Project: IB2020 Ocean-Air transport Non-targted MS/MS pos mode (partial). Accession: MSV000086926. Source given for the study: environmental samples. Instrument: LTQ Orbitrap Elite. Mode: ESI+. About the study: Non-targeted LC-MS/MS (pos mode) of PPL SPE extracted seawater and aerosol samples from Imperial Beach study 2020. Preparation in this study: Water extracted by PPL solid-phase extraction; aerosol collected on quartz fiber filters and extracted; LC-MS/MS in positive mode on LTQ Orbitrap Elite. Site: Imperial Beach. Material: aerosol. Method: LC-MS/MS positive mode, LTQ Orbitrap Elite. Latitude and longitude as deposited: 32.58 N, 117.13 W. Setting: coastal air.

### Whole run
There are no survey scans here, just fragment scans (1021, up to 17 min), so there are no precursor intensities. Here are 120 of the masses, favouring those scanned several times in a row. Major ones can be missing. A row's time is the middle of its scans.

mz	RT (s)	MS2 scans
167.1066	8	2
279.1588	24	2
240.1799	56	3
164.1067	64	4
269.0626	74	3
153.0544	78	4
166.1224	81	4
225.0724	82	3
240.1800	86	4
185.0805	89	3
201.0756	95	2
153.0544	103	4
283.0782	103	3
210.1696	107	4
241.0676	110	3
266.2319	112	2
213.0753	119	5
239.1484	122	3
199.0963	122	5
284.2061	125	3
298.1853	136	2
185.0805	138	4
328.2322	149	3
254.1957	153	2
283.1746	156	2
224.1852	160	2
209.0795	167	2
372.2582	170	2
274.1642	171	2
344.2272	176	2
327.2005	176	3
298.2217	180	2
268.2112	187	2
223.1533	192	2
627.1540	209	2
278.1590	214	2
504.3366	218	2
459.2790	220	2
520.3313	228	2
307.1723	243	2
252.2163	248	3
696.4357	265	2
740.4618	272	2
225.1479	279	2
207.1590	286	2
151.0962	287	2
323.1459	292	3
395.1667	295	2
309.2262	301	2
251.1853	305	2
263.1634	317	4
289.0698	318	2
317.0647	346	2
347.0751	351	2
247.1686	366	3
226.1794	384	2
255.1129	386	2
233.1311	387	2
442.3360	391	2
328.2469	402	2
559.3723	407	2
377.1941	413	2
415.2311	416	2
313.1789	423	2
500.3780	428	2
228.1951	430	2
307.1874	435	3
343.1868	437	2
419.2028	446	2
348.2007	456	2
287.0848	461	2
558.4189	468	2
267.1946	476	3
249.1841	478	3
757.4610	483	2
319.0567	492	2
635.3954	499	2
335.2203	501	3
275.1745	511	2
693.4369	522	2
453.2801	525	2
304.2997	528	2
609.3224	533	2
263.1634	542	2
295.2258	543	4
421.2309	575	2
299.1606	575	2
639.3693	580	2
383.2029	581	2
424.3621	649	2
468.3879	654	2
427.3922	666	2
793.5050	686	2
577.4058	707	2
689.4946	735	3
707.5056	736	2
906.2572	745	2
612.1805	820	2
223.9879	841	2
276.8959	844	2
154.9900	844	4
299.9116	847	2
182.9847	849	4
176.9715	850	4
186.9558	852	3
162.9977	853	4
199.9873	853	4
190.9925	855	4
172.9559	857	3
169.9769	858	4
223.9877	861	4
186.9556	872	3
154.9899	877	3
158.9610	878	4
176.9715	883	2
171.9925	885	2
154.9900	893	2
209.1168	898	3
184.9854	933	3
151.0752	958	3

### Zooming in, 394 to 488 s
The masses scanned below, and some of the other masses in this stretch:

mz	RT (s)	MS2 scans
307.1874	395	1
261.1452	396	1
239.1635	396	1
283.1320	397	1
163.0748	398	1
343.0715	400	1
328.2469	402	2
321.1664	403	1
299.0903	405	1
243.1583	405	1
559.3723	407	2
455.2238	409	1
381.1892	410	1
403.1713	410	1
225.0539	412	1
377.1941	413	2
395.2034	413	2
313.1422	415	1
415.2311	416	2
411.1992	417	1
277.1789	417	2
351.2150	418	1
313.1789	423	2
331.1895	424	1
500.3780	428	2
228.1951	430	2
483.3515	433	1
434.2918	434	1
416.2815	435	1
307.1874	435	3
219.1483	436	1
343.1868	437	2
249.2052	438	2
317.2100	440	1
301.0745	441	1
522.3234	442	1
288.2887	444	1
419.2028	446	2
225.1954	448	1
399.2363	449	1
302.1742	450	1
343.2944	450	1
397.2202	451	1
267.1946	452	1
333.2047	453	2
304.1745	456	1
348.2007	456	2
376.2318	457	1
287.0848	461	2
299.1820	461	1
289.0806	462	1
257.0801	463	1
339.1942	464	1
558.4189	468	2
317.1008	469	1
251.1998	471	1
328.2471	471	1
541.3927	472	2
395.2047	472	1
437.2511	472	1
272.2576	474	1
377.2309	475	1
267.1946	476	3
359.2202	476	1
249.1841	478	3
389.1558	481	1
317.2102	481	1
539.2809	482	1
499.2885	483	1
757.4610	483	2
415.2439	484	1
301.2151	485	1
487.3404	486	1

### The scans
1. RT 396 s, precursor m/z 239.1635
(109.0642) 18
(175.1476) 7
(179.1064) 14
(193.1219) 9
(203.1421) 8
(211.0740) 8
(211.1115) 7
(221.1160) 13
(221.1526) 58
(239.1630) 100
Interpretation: C14H23O3+; most likely C14H22O3 as [M+H]+. No structure assigned. Estimated probability 0.89.
Annotated peaks:
  239.1630 C14H23O3+ precursor
  221.1526 C14H21O2+
  203.1421 C14H19O+
  193.1219 C12H17O2+
  179.1064 C11H15O2+
  175.1476 C13H19+
  109.0642 C7H9O+

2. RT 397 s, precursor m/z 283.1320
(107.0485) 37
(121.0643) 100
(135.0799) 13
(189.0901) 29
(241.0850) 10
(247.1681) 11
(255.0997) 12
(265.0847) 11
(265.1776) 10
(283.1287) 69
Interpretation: C18H19O3+; most likely C18H18O3 as [M+H]+. No structure assigned. Estimated probability 0.77.
Annotated peaks:
  283.1287 C18H19O3+ precursor
  255.0997 C16H15O3+
  241.0850 C15H13O3+
  189.0901 C12H13O2+
  135.0799 C9H11O+
  121.0643 C8H9O+
  107.0485 C7H7O+

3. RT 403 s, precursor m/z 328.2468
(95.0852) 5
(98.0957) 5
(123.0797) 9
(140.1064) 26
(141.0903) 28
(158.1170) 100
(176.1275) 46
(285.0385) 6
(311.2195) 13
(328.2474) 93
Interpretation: C18H33NO4, [M+H]+: CC(C)CC1NC(=O)CCCCCCCC(C)OC(=O)CC1O or an isomer (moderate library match).
Annotated peaks:
  328.2474 C18H34NO4+ precursor
  176.1275 C8H18NO3+
  158.1170 C8H16NO2+
  140.1064 C8H14NO+
  123.0797 C8H11O+

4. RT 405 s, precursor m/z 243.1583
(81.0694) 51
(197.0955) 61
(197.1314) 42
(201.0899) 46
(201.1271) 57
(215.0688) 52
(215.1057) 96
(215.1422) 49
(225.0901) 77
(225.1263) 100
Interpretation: The ion is C13H23O4+. Another ion of the same compound would help confirm this.

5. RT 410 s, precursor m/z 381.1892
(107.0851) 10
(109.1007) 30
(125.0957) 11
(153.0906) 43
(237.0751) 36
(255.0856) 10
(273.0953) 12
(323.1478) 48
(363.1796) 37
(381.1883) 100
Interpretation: C20H29O7+; most likely C20H28O7 as [M+H]+. No structure assigned. Estimated probability 0.80.
Annotated peaks:
  381.1883 C20H29O7+ precursor
  363.1796 C20H27O6+
  323.1478 C17H23O6+
  273.0953 C12H17O7+
  255.0856 C12H15O6+
  237.0751 C12H13O5+
  153.0906 C9H13O2+
  125.0957 C8H13O+
  109.1007 C8H13+
  107.0851 C8H11+

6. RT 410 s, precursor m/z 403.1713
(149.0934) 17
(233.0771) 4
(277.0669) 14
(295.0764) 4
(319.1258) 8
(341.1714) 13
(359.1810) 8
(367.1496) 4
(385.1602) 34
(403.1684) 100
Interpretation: Elutes with scan 5, and together they fit one molecule, C20H28O7, as [M+H]+ there and [M+Na]+ here. Going by this scan only: Precursor loses H2O to 385.1602, 2 H2O to 367.1496, CO2 to 359.1810. Formula candidates: C20H28NaO7+, score 0.74. The first would be C20H28O7 as [M+Na]+. Assuming C20H28NaO7+: fragment formulas: 385.1602 C20H26NaO6+, 359.1810 C19H28NaO5+, 341.1714 C19H26NaO4+, 277.0669 C12H14NaO6+, 233.0771 C11H14NaO4+, 149.0934 C8H14NaO+.

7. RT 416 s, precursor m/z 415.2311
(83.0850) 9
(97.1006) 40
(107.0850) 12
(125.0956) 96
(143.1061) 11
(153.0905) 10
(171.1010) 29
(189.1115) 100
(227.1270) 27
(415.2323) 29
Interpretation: The ion is C21H35O8+. Estimated probability 0.96.
Annotated peaks:
  415.2323 C21H35O8+ precursor
  227.1270 C12H19O4+
  189.1115 C9H17O4+
  171.1010 C9H15O3+
  153.0905 C9H13O2+
  143.1061 C8H15O2+
  125.0956 C8H13O+
  107.0850 C8H11+
  97.1006 C7H13+
  83.0850 C6H11+

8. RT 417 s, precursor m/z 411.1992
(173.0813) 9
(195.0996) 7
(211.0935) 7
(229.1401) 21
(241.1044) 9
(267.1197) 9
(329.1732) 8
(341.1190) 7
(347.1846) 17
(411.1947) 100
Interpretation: Small ions: 173.0813 C9H9N4+.

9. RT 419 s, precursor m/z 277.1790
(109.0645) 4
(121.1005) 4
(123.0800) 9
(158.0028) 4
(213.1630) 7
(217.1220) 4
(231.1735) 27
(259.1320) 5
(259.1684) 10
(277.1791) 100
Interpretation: C17H25O3+; most likely C17H24O3 as [M+H]+. No structure assigned. Estimated probability 0.91.
Annotated peaks:
  277.1791 C17H25O3+ precursor
  259.1684 C17H23O2+
  231.1735 C16H23O+
  217.1220 C14H17O2+
  213.1630 C16H21+
  123.0800 C8H11O+
  121.1005 C9H13+
  109.0645 C7H9O+
Structure candidates for C17H24O3 [M+H]+, most likely first:
  13-Keto-8(14)-Podocarpen-18-oic acid, CC1(C(=O)O)CCCC2(C)C3CCC(=O)C=C3CCC12 43%
  other 57%

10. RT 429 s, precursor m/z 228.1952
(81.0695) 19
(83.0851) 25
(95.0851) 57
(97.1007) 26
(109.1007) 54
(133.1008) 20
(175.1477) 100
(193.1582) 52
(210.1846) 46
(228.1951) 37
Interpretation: The ion is C13H26NO2+. Estimated probability 1.00. Class: Fatty Acyls.
Annotated peaks:
  228.1951 C13H26NO2+ precursor
  210.1846 C13H24NO+
  193.1582 C13H21O+
  175.1477 C13H19+
  133.1008 C10H13+
  109.1007 C8H13+
  97.1007 C7H13+
  95.0851 C7H11+
  83.0851 C6H11+
  81.0695 C6H9+

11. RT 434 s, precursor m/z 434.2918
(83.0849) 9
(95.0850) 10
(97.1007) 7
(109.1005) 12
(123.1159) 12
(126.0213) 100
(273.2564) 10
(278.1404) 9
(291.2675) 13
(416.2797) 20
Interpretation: Tentatively the lipid FA 20:1;O amide of taurine (C22H43NO5S, [M+H]+). Estimated probability 0.67.
Annotated peaks:
  291.2675 C20H35O+
  278.1404 C12H24NO4S+
  273.2564 C20H33+
  126.0213 C2H8NO3S+
  123.1159 C9H15+
  109.1005 C8H13+
  97.1007 C7H13+
  95.0850 C7H11+
  83.0849 C6H11+

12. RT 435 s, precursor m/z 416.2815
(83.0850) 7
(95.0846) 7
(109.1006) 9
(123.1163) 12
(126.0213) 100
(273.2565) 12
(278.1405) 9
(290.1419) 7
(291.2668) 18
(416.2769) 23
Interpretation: Comes out with scan 11, and together they fit one molecule, C22H43NO5S, as [M+H]+ there and [M+H-H2O]+ here. That would make the ion C22H42NO4S+.
Annotated peaks:
  416.2769 C22H42NO4S+ precursor
  291.2668 C20H35O+
  290.1419 C13H24NO4S+
  278.1405 C12H24NO4S+
  273.2565 C20H33+
  126.0213 C2H8NO3S+
  123.1163 C9H15+
  109.1006 C8H13+
  95.0846 C7H11+
  83.0850 C6H11+

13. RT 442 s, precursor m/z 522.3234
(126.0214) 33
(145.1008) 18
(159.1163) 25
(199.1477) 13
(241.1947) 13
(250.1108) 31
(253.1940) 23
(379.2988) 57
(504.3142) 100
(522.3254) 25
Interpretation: C29H48NO5S+; most likely C29H51NO7S as [M+H-2H2O]+. No structure assigned. Estimated probability 0.83. Class: Steroids and steroid derivatives.
Annotated peaks:
  522.3254 C29H48NO5S+ precursor
  379.2988 C27H39O+
  253.1940 C19H25+
  241.1947 C18H25+
  199.1477 C15H19+
  159.1163 C12H15+
  145.1008 C11H13+
  126.0214 C2H8NO3S+
Structure candidates for C29H51NO7S [M+H-2H2O]+, most likely first:
  CC(CCCC(C)C1CCC2C3C(O)CC4CC(O)CCC4(C)C3CC(O)C12C)C(=O)NCCS(=O)(=O)O 45%
  other 55%

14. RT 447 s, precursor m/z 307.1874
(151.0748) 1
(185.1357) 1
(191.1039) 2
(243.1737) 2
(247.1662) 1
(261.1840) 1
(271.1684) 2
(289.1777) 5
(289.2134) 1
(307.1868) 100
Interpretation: Tentative composition C16H28NaO4+. Another ion of the same compound would help confirm this.

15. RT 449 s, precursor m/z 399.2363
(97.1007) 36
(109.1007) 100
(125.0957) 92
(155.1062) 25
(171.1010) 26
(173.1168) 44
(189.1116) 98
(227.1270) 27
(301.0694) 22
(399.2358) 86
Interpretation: C21H35O7+; most likely C21H34O7 as [M+H]+. No structure assigned. Estimated probability 0.71.
Annotated peaks:
  399.2358 C21H35O7+ precursor
  227.1270 C12H19O4+
  189.1116 C9H17O4+
  173.1168 C9H17O3+
  171.1010 C9H15O3+
  155.1062 C9H15O2+
  125.0957 C8H13O+
  109.1007 C8H13+
  97.1007 C7H13+

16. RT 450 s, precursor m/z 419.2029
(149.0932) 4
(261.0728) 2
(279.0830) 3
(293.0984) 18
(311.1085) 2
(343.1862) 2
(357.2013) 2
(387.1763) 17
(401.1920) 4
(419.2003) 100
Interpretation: C21H32NaO7+; most likely C21H32O7 as [M+Na]+. No structure assigned. Estimated probability 0.97.
Annotated peaks:
  419.2003 C21H32NaO7+ precursor
  401.1920 C21H30NaO6+
  387.1763 C20H28NaO6+
  357.2013 C20H30NaO4+
  343.1862 C19H28NaO4+
  311.1085 C13H20NaO7+
  293.0984 C13H18NaO6+
  279.0830 C12H16NaO6+
  261.0728 C12H14NaO5+
  149.0932 C8H14NaO+

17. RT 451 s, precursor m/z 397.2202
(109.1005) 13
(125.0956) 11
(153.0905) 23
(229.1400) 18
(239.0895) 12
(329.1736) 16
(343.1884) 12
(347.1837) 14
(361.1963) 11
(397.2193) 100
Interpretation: Comes out with scan 16, and the two masses fit one molecule, C21H32O7, as [M+Na]+ there and [M+H]+ here. So this ion is probably C21H33O7+.
Annotated peaks:
  397.2193 C21H33O7+ precursor
  347.1837 C20H27O5+
  343.1884 C21H27O4+
  329.1736 C20H25O4+
  239.0895 C12H15O5+
  153.0905 C9H13O2+
  125.0956 C8H13O+
  109.1005 C8H13+

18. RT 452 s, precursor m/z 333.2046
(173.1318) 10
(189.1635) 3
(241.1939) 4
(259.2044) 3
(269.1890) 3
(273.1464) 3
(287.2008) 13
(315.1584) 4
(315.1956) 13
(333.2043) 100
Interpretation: C20H29O4+; most likely C20H28O4 as [M+H]+. No structure assigned. Estimated probability 0.93.
Annotated peaks:
  333.2043 C20H29O4+ precursor
  269.1890 C19H25O+
  259.2044 C18H27O+
  241.1939 C18H25+
  189.1635 C14H21+
  173.1318 C13H17+

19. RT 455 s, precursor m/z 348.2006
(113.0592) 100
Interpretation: Tentative composition C16H30NO7+. A better scan would help confirm this. Estimated probability 0.80.
Annotated peaks:
  113.0592 C6H9O2+

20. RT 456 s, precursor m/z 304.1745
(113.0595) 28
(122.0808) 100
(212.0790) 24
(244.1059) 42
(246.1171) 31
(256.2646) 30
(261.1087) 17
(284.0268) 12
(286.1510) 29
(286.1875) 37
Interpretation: The ion is C14H26NO6+. A better scan would help confirm this.

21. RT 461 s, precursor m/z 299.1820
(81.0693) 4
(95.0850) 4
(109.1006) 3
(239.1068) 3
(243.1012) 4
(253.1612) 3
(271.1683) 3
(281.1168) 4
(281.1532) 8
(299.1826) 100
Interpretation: Small ions: 109.1006 C8H13+, 95.0850 C7H11+, 81.0693 C6H9+.

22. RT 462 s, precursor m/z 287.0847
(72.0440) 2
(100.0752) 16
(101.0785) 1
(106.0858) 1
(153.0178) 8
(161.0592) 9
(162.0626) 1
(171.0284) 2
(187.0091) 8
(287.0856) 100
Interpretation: Small ions: 106.0858 C4H12NO2+, 100.0752 C5H10NO+, 72.0440 C3H6NO+.

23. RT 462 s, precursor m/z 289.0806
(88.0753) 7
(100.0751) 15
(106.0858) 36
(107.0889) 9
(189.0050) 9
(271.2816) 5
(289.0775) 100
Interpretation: Small ions: 106.0858 C4H12NO2+, 100.0751 C5H10NO+, 88.0753 C4H10NO+. Formula candidates: C14H13N2O5+, score 0.72. The first would be C14H12N2O5 as [M+H]+.

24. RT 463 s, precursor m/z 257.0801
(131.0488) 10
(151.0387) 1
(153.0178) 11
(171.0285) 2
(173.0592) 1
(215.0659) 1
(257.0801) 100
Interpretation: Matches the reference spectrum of Pinocembrin. Formula C15H12O4, ion [M+H]+, structure O=C1CC(c2ccccc2)Oc2cc(O)cc(O)c21. (Phenylpropanoids and polyketides / Flavonoids).
Annotated peaks:
  257.0801 C15H13O4+ precursor
  173.0592 C11H9O2+
  153.0178 C7H5O4+
  151.0387 C8H7O3+
  131.0488 C9H7O+

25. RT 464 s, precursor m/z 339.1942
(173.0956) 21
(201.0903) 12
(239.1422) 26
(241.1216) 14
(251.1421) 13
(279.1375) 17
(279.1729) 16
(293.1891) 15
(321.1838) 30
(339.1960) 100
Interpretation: The ion is C22H27O3+. Estimated probability 1.00.
Annotated peaks:
  339.1960 C22H27O3+ precursor
  321.1838 C22H25O2+
  293.1891 C21H25O+
  279.1729 C20H23O+
  279.1375 C19H19O2+
  251.1421 C18H19O+
  241.1216 C16H17O2+
  239.1422 C17H19O+
  201.0903 C13H13O2+
  173.0956 C12H13O+

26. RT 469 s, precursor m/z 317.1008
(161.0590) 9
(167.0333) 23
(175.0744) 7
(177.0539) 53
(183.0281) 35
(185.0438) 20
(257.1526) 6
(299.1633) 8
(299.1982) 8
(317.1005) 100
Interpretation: C17H17O6+; most likely C17H16O6 as [M+H]+. No structure assigned. Estimated probability 0.99.
Annotated peaks:
  317.1005 C17H17O6+ precursor
  185.0438 C8H9O5+
  183.0281 C8H7O5+
  177.0539 C10H9O3+
  175.0744 C11H11O2+
  167.0333 C8H7O4+
  161.0590 C10H9O2+

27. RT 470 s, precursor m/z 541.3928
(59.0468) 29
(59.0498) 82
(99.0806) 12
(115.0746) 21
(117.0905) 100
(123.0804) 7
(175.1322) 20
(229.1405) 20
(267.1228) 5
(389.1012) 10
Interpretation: [M+H]+ of C27H56O10, probably PPG (9), CC(O)COC(C)COC(C)COC(C)COC(C)COC(C)COC(C)COC(C)COC(C)CO. Estimated probability 0.74. Class: Organooxygen compounds.
Annotated peaks:
  175.1322 C9H19O3+
  123.0804 C8H11O+
  117.0905 C6H13O2+
  115.0746 C6H11O2+
  99.0806 C6H11O+
  59.0498 C3H7O+
Structure candidates for C27H56O10 [M+H]+, most likely first:
  PPG (9), CC(O)COC(C)COC(C)COC(C)COC(C)COC(C)COC(C)COC(C)COC(C)CO 74%
  other 26%

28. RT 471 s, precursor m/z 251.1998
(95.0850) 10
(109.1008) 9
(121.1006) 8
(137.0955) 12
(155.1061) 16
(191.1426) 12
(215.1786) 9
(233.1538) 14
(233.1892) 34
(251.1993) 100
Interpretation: C16H27O2+; most likely C16H26O2 as [M+H]+. No structure assigned. Estimated probability 0.76.
Annotated peaks:
  251.1993 C16H27O2+ precursor
  233.1892 C16H25O+
  215.1786 C16H23+
  191.1426 C13H19O+
  155.1061 C9H15O2+
  137.0955 C9H13O+
  121.1006 C9H13+
  109.1008 C8H13+
  95.0850 C7H11+

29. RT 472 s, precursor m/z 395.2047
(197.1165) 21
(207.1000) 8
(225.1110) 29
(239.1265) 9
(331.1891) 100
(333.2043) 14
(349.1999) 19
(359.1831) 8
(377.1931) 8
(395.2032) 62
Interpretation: Precursor loses CH2O2 to 349.1999, CH2O2 + H2O to 331.1891. Formula candidates: C21H31O7+, score 0.90. The first would be C21H30O7 as [M+H]+. Assuming C21H31O7+: fragment formulas: 359.1831 C21H27O5+, 349.1999 C20H29O5+, 333.2043 C20H29O4+, 331.1891 C20H27O4+, 239.1265 C13H19O4+, 225.1110 C12H17O4+, 207.1000 C12H15O3+, 197.1165 C11H17O3+.

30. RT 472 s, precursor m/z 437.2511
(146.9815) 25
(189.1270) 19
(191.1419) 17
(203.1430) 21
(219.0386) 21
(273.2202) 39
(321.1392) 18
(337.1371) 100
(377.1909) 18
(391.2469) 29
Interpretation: Not annotated.

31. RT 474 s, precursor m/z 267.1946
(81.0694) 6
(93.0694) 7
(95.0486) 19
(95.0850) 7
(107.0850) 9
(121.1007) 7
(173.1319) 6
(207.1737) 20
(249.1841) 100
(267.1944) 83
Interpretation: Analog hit: 12,15-dihydroxy-7-methyl-8-oxabicyclo[11.3.0]hexadeca-2,10-dien-9-one | CC1CCCC=CC2CC(O)CC2C(O)C=CC(=O)O1 | [M+H-H2O]+ | delta +4.0313 | +H4. That gives C16H27O3+. The formula is firmer than the structure.
Annotated peaks:
  267.1944 C16H27O3+ precursor
  249.1841 C16H25O2+
  207.1737 C14H23O+
  173.1319 C13H17+
  121.1007 C9H13+
  107.0850 C8H11+
  95.0850 C7H11+
  95.0486 C6H7O+
  93.0694 C7H9+
  81.0694 C6H9+

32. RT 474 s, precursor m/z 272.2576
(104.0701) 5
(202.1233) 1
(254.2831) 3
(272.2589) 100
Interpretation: C16H34NO2+; most likely C16H33NO2 as [M+H]+. No structure assigned. Estimated probability 0.77. Class: Carboxylic acids and derivatives.
Annotated peaks:
  272.2589 C16H34NO2+ precursor
  104.0701 C4H10NO2+
Structure candidates for C16H33NO2 [M+H]+, most likely first:
  2-(Dodecyldimethylammonio)acetate, CCCCCCCCCCCC[N+](C)(C)CC(=O)[O-] 33%
  other 67%

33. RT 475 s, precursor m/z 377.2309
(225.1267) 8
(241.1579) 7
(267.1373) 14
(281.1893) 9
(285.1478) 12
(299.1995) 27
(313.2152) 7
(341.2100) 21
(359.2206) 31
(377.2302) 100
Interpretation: The ion is C22H33O5+. Estimated probability 1.00.
Annotated peaks:
  377.2302 C22H33O5+ precursor
  359.2206 C22H31O4+
  341.2100 C22H29O3+
  313.2152 C21H29O2+
  299.1995 C20H27O2+
  281.1893 C20H25O+
  241.1579 C17H21O+

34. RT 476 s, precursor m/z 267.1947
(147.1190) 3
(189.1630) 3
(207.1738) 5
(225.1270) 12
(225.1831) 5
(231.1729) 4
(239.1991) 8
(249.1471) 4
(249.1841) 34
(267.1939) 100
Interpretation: The ion is C16H27O3+. Estimated probability 1.00.
Annotated peaks:
  267.1939 C16H27O3+ precursor
  249.1841 C16H25O2+
  239.1991 C15H27O2+
  231.1729 C16H23O+
  225.1831 C14H25O2+
  207.1738 C14H23O+
  189.1630 C14H21+

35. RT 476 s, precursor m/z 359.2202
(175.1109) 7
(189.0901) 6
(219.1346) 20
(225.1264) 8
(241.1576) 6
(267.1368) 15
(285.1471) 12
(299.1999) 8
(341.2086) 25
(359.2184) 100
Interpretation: The ion is C22H31O4+. Estimated probability 1.00.
Annotated peaks:
  359.2184 C22H31O4+ precursor
  299.1999 C20H27O2+
  285.1471 C18H21O3+
  241.1576 C17H21O+
  225.1264 C16H17O+
  189.0901 C12H13O2+
  175.1109 C12H15O+
Structure candidates for C22H30O4 [M+H]+, most likely first:
  delta(9)-Tetrahydrocannabinolic acid, CCCCCc1cc2c(c(O)c1C(=O)O)C1C=C(C)CCC1C(C)(C)O2 17%
  Canrenoic acid, CC12CCC(=O)C=C1C=CC1C2CCC2(C)C1CCC2(O)CCC(=O)O 3%
  other 80%

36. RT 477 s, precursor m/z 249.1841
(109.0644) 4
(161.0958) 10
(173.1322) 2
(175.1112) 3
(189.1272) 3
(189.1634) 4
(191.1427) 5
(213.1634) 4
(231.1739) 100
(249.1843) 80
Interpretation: The ion is C16H25O2+. Estimated probability 1.00.
Annotated peaks:
  249.1843 C16H25O2+ precursor
  231.1739 C16H23O+
  191.1427 C13H19O+
  189.1634 C14H21+
  161.0958 C11H13O+
  109.0644 C7H9O+

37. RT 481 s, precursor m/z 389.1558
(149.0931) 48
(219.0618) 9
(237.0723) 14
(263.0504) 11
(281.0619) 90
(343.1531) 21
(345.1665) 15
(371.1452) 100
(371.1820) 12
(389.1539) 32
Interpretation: C19H26NaO7+; most likely C19H26O7 as [M+Na]+. No structure assigned. Estimated probability 0.96.
Annotated peaks:
  389.1539 C19H26NaO7+ precursor
  371.1452 C19H24NaO6+
  345.1665 C18H26NaO5+
  281.0619 C11H14NaO7+
  237.0723 C10H14NaO5+
  219.0618 C10H12NaO4+
  149.0931 C8H14NaO+

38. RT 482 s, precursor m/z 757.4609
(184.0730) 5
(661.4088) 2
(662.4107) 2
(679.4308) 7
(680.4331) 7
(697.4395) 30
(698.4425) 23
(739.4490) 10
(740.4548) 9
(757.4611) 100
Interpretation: Tentative composition C42H65N2O10+. A better scan would help confirm this. Estimated probability 0.86.
Annotated peaks:
  757.4611 C42H65N2O10+ precursor
  739.4490 C42H63N2O9+
  697.4395 C40H61N2O8+
  680.4331 C37H62NO10+
  679.4308 C40H59N2O7+
  661.4088 C41H57O7+

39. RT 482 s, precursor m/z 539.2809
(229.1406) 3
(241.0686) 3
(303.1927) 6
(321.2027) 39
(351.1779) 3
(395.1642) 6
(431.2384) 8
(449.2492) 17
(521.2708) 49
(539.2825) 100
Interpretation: C26H44NaO10+; most likely C26H44O10 as [M+Na]+. No structure assigned. Estimated probability 0.97.
Annotated peaks:
  539.2825 C26H44NaO10+ precursor
  521.2708 C26H42NaO9+
  449.2492 C23H38NaO7+
  431.2384 C23H36NaO6+
  351.1779 C19H27O6+
  321.2027 C17H30NaO4+
  303.1927 C17H28NaO3+
  229.1406 C10H22NaO4+

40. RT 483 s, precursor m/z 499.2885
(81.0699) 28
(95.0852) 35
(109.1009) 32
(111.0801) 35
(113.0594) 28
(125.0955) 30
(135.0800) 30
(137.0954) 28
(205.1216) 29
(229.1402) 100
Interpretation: Tentative composition C26H43O9+. Estimated probability 0.58.
Annotated peaks:
  205.1216 C13H17O2+
  137.0954 C9H13O+
  135.0800 C9H11O+
  125.0955 C8H13O+
  113.0594 C6H9O2+
  111.0801 C7H11O+
  109.1009 C8H13+
  95.0852 C7H11+
  81.0699 C6H9+

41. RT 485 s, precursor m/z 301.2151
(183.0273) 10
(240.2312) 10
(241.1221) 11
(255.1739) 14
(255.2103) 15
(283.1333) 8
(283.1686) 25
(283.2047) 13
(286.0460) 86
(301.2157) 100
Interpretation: Tentative composition C20H29O2+.

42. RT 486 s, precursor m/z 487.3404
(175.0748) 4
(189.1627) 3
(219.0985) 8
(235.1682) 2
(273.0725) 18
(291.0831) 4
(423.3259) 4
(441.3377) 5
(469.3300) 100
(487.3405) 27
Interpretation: C30H47O5+; most likely C30H46O5 as [M+H]+. No structure assigned. Estimated probability 0.90. Class: Prenol lipids.
Annotated peaks:
  487.3405 C30H47O5+ precursor
  469.3300 C30H45O4+
Structure candidates for C30H46O5 [M+H]+, most likely first:
  Quillaic acid, CC1(C)CCC2(C(=O)O)C(O)CC3(C)C(=CCC4C5(C)CCC(O)C(C)(C=O)C5CCC43C)C2C1 26%
  CC1(C(=O)O)CCC2(C)CCC3(C)C(=CC(=O)C4C5(C)CC(O)C(O)C(C)(C)C5CCC43C)C2C1 19%
  actinidic acid, C=C1CCC2(C(=O)O)CCC3(C)C(=CCC4C5(C)CC(O)C(O)C(C)(CO)C5CCC43C)C2C1C 16%
  other 39%

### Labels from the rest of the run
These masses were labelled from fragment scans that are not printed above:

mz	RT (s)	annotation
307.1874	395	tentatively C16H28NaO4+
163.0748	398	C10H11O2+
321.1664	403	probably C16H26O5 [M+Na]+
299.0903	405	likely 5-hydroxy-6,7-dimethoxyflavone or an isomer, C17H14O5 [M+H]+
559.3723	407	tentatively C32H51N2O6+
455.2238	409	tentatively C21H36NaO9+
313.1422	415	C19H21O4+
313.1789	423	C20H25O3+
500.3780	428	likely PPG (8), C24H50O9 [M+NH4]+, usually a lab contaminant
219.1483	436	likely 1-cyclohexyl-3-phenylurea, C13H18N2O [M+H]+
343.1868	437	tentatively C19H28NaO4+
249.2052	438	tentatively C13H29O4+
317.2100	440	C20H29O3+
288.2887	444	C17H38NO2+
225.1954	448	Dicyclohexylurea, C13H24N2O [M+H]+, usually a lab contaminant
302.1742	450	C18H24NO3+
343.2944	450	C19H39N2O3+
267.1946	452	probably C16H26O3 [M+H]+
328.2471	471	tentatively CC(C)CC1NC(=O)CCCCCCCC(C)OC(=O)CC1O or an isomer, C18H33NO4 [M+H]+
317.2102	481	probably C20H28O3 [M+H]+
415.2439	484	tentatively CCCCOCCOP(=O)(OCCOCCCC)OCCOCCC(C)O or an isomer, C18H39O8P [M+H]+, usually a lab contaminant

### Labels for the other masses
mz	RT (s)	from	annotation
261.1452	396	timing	probably [M+Na]+ of the molecule that gives 239.1635 (C14H22O3)
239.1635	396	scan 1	probably C14H22O3 [M+H]+
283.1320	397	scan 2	probably C18H18O3 [M+H]+
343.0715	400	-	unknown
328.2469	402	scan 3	tentatively CC(C)CC1NC(=O)CCCCCCCC(C)OC(=O)CC1O or an isomer, C18H33NO4 [M+H]+
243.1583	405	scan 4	probably C13H23O4+
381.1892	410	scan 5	probably C20H28O7 [M+H]+
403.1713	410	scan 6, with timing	probably [M+Na]+ of the molecule that gives 381.1892 (C20H28O7)
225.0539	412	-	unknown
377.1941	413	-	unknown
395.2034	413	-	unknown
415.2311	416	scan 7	C21H35O8+
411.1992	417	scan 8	unknown
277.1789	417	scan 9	probably C17H24O3 [M+H]+
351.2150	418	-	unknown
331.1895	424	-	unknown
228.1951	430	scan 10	C13H26NO2+
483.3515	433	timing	probably [M+H]+ of the molecule that gives 500.3780 (likely PPG (8)), usually a lab contaminant
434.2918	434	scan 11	tentatively FA 20:1;O amide of taurine, C22H43NO5S [M+H]+
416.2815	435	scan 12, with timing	probably [M+H-H2O]+ of the molecule that gives 434.2918 (tentatively FA 20:1;O amide of taurine)
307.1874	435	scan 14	tentatively C16H28NaO4+
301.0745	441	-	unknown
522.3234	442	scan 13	probably C29H51NO7S [M+H-2H2O]+
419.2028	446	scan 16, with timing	probably [M+Na]+ of the molecule that gives 397.2202 (C21H32O7)
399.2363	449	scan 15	probably C21H34O7 [M+H]+
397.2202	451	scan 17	probably C21H32O7 [M+H]+
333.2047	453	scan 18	probably C20H28O4 [M+H]+
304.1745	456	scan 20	probably C14H26NO6+
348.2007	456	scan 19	tentatively C16H30NO7+
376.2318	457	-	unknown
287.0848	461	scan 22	unknown
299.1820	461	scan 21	unknown
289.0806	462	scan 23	unknown
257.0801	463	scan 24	putatively Pinocembrin, C15H12O4 [M+H]+
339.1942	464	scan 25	C22H27O3+
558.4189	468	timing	probably [M+NH4]+ of the molecule that gives 541.3927 (likely PPG (9)), usually a lab contaminant
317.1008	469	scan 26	probably C17H16O6 [M+H]+
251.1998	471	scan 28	probably C16H26O2 [M+H]+
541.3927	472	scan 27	likely PPG (9), C27H56O10 [M+H]+, usually a lab contaminant
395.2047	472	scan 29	unknown
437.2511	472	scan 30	unknown
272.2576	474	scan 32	probably C16H33NO2 [M+H]+
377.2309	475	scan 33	C22H33O5+
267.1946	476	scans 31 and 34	C16H27O3+
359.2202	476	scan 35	C22H31O4+
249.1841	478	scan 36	C16H25O2+
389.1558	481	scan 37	probably C19H26O7 [M+Na]+
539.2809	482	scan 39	probably C26H44O10 [M+Na]+
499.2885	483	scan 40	tentatively C26H43O9+
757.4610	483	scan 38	tentatively C42H65N2O10+
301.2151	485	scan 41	tentatively C20H29O2+
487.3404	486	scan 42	probably C30H46O5 [M+H]+

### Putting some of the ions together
- At 396 s, 2 masses probably come from one molecule, C14H22O3: 239.1635 [M+H]+ and 261.1452 [M+Na]+.
- At 410 s, 2 masses probably come from one molecule, C20H28O7: 381.1892 [M+H]+ and 403.1713 [M+Na]+.
- At 428 s, 2 masses probably come from one molecule, likely PPG (8) (C24H50O9), usually a lab contaminant: 500.3780 [M+NH4]+ and 483.3515 [M+H]+.
- At 434 s, 2 masses probably come from one molecule, tentatively FA 20:1;O amide of taurine (C22H43NO5S): 434.2918 [M+H]+ and 416.2815 [M+H-H2O]+.
- At 451 s, 2 masses probably come from one molecule, C21H32O7: 397.2202 [M+H]+ and 419.2028 [M+Na]+.
- At 472 s, 2 masses probably come from one molecule, likely PPG (9) (C27H56O10), usually a lab contaminant: 541.3927 [M+H]+ and 558.4189 [M+NH4]+.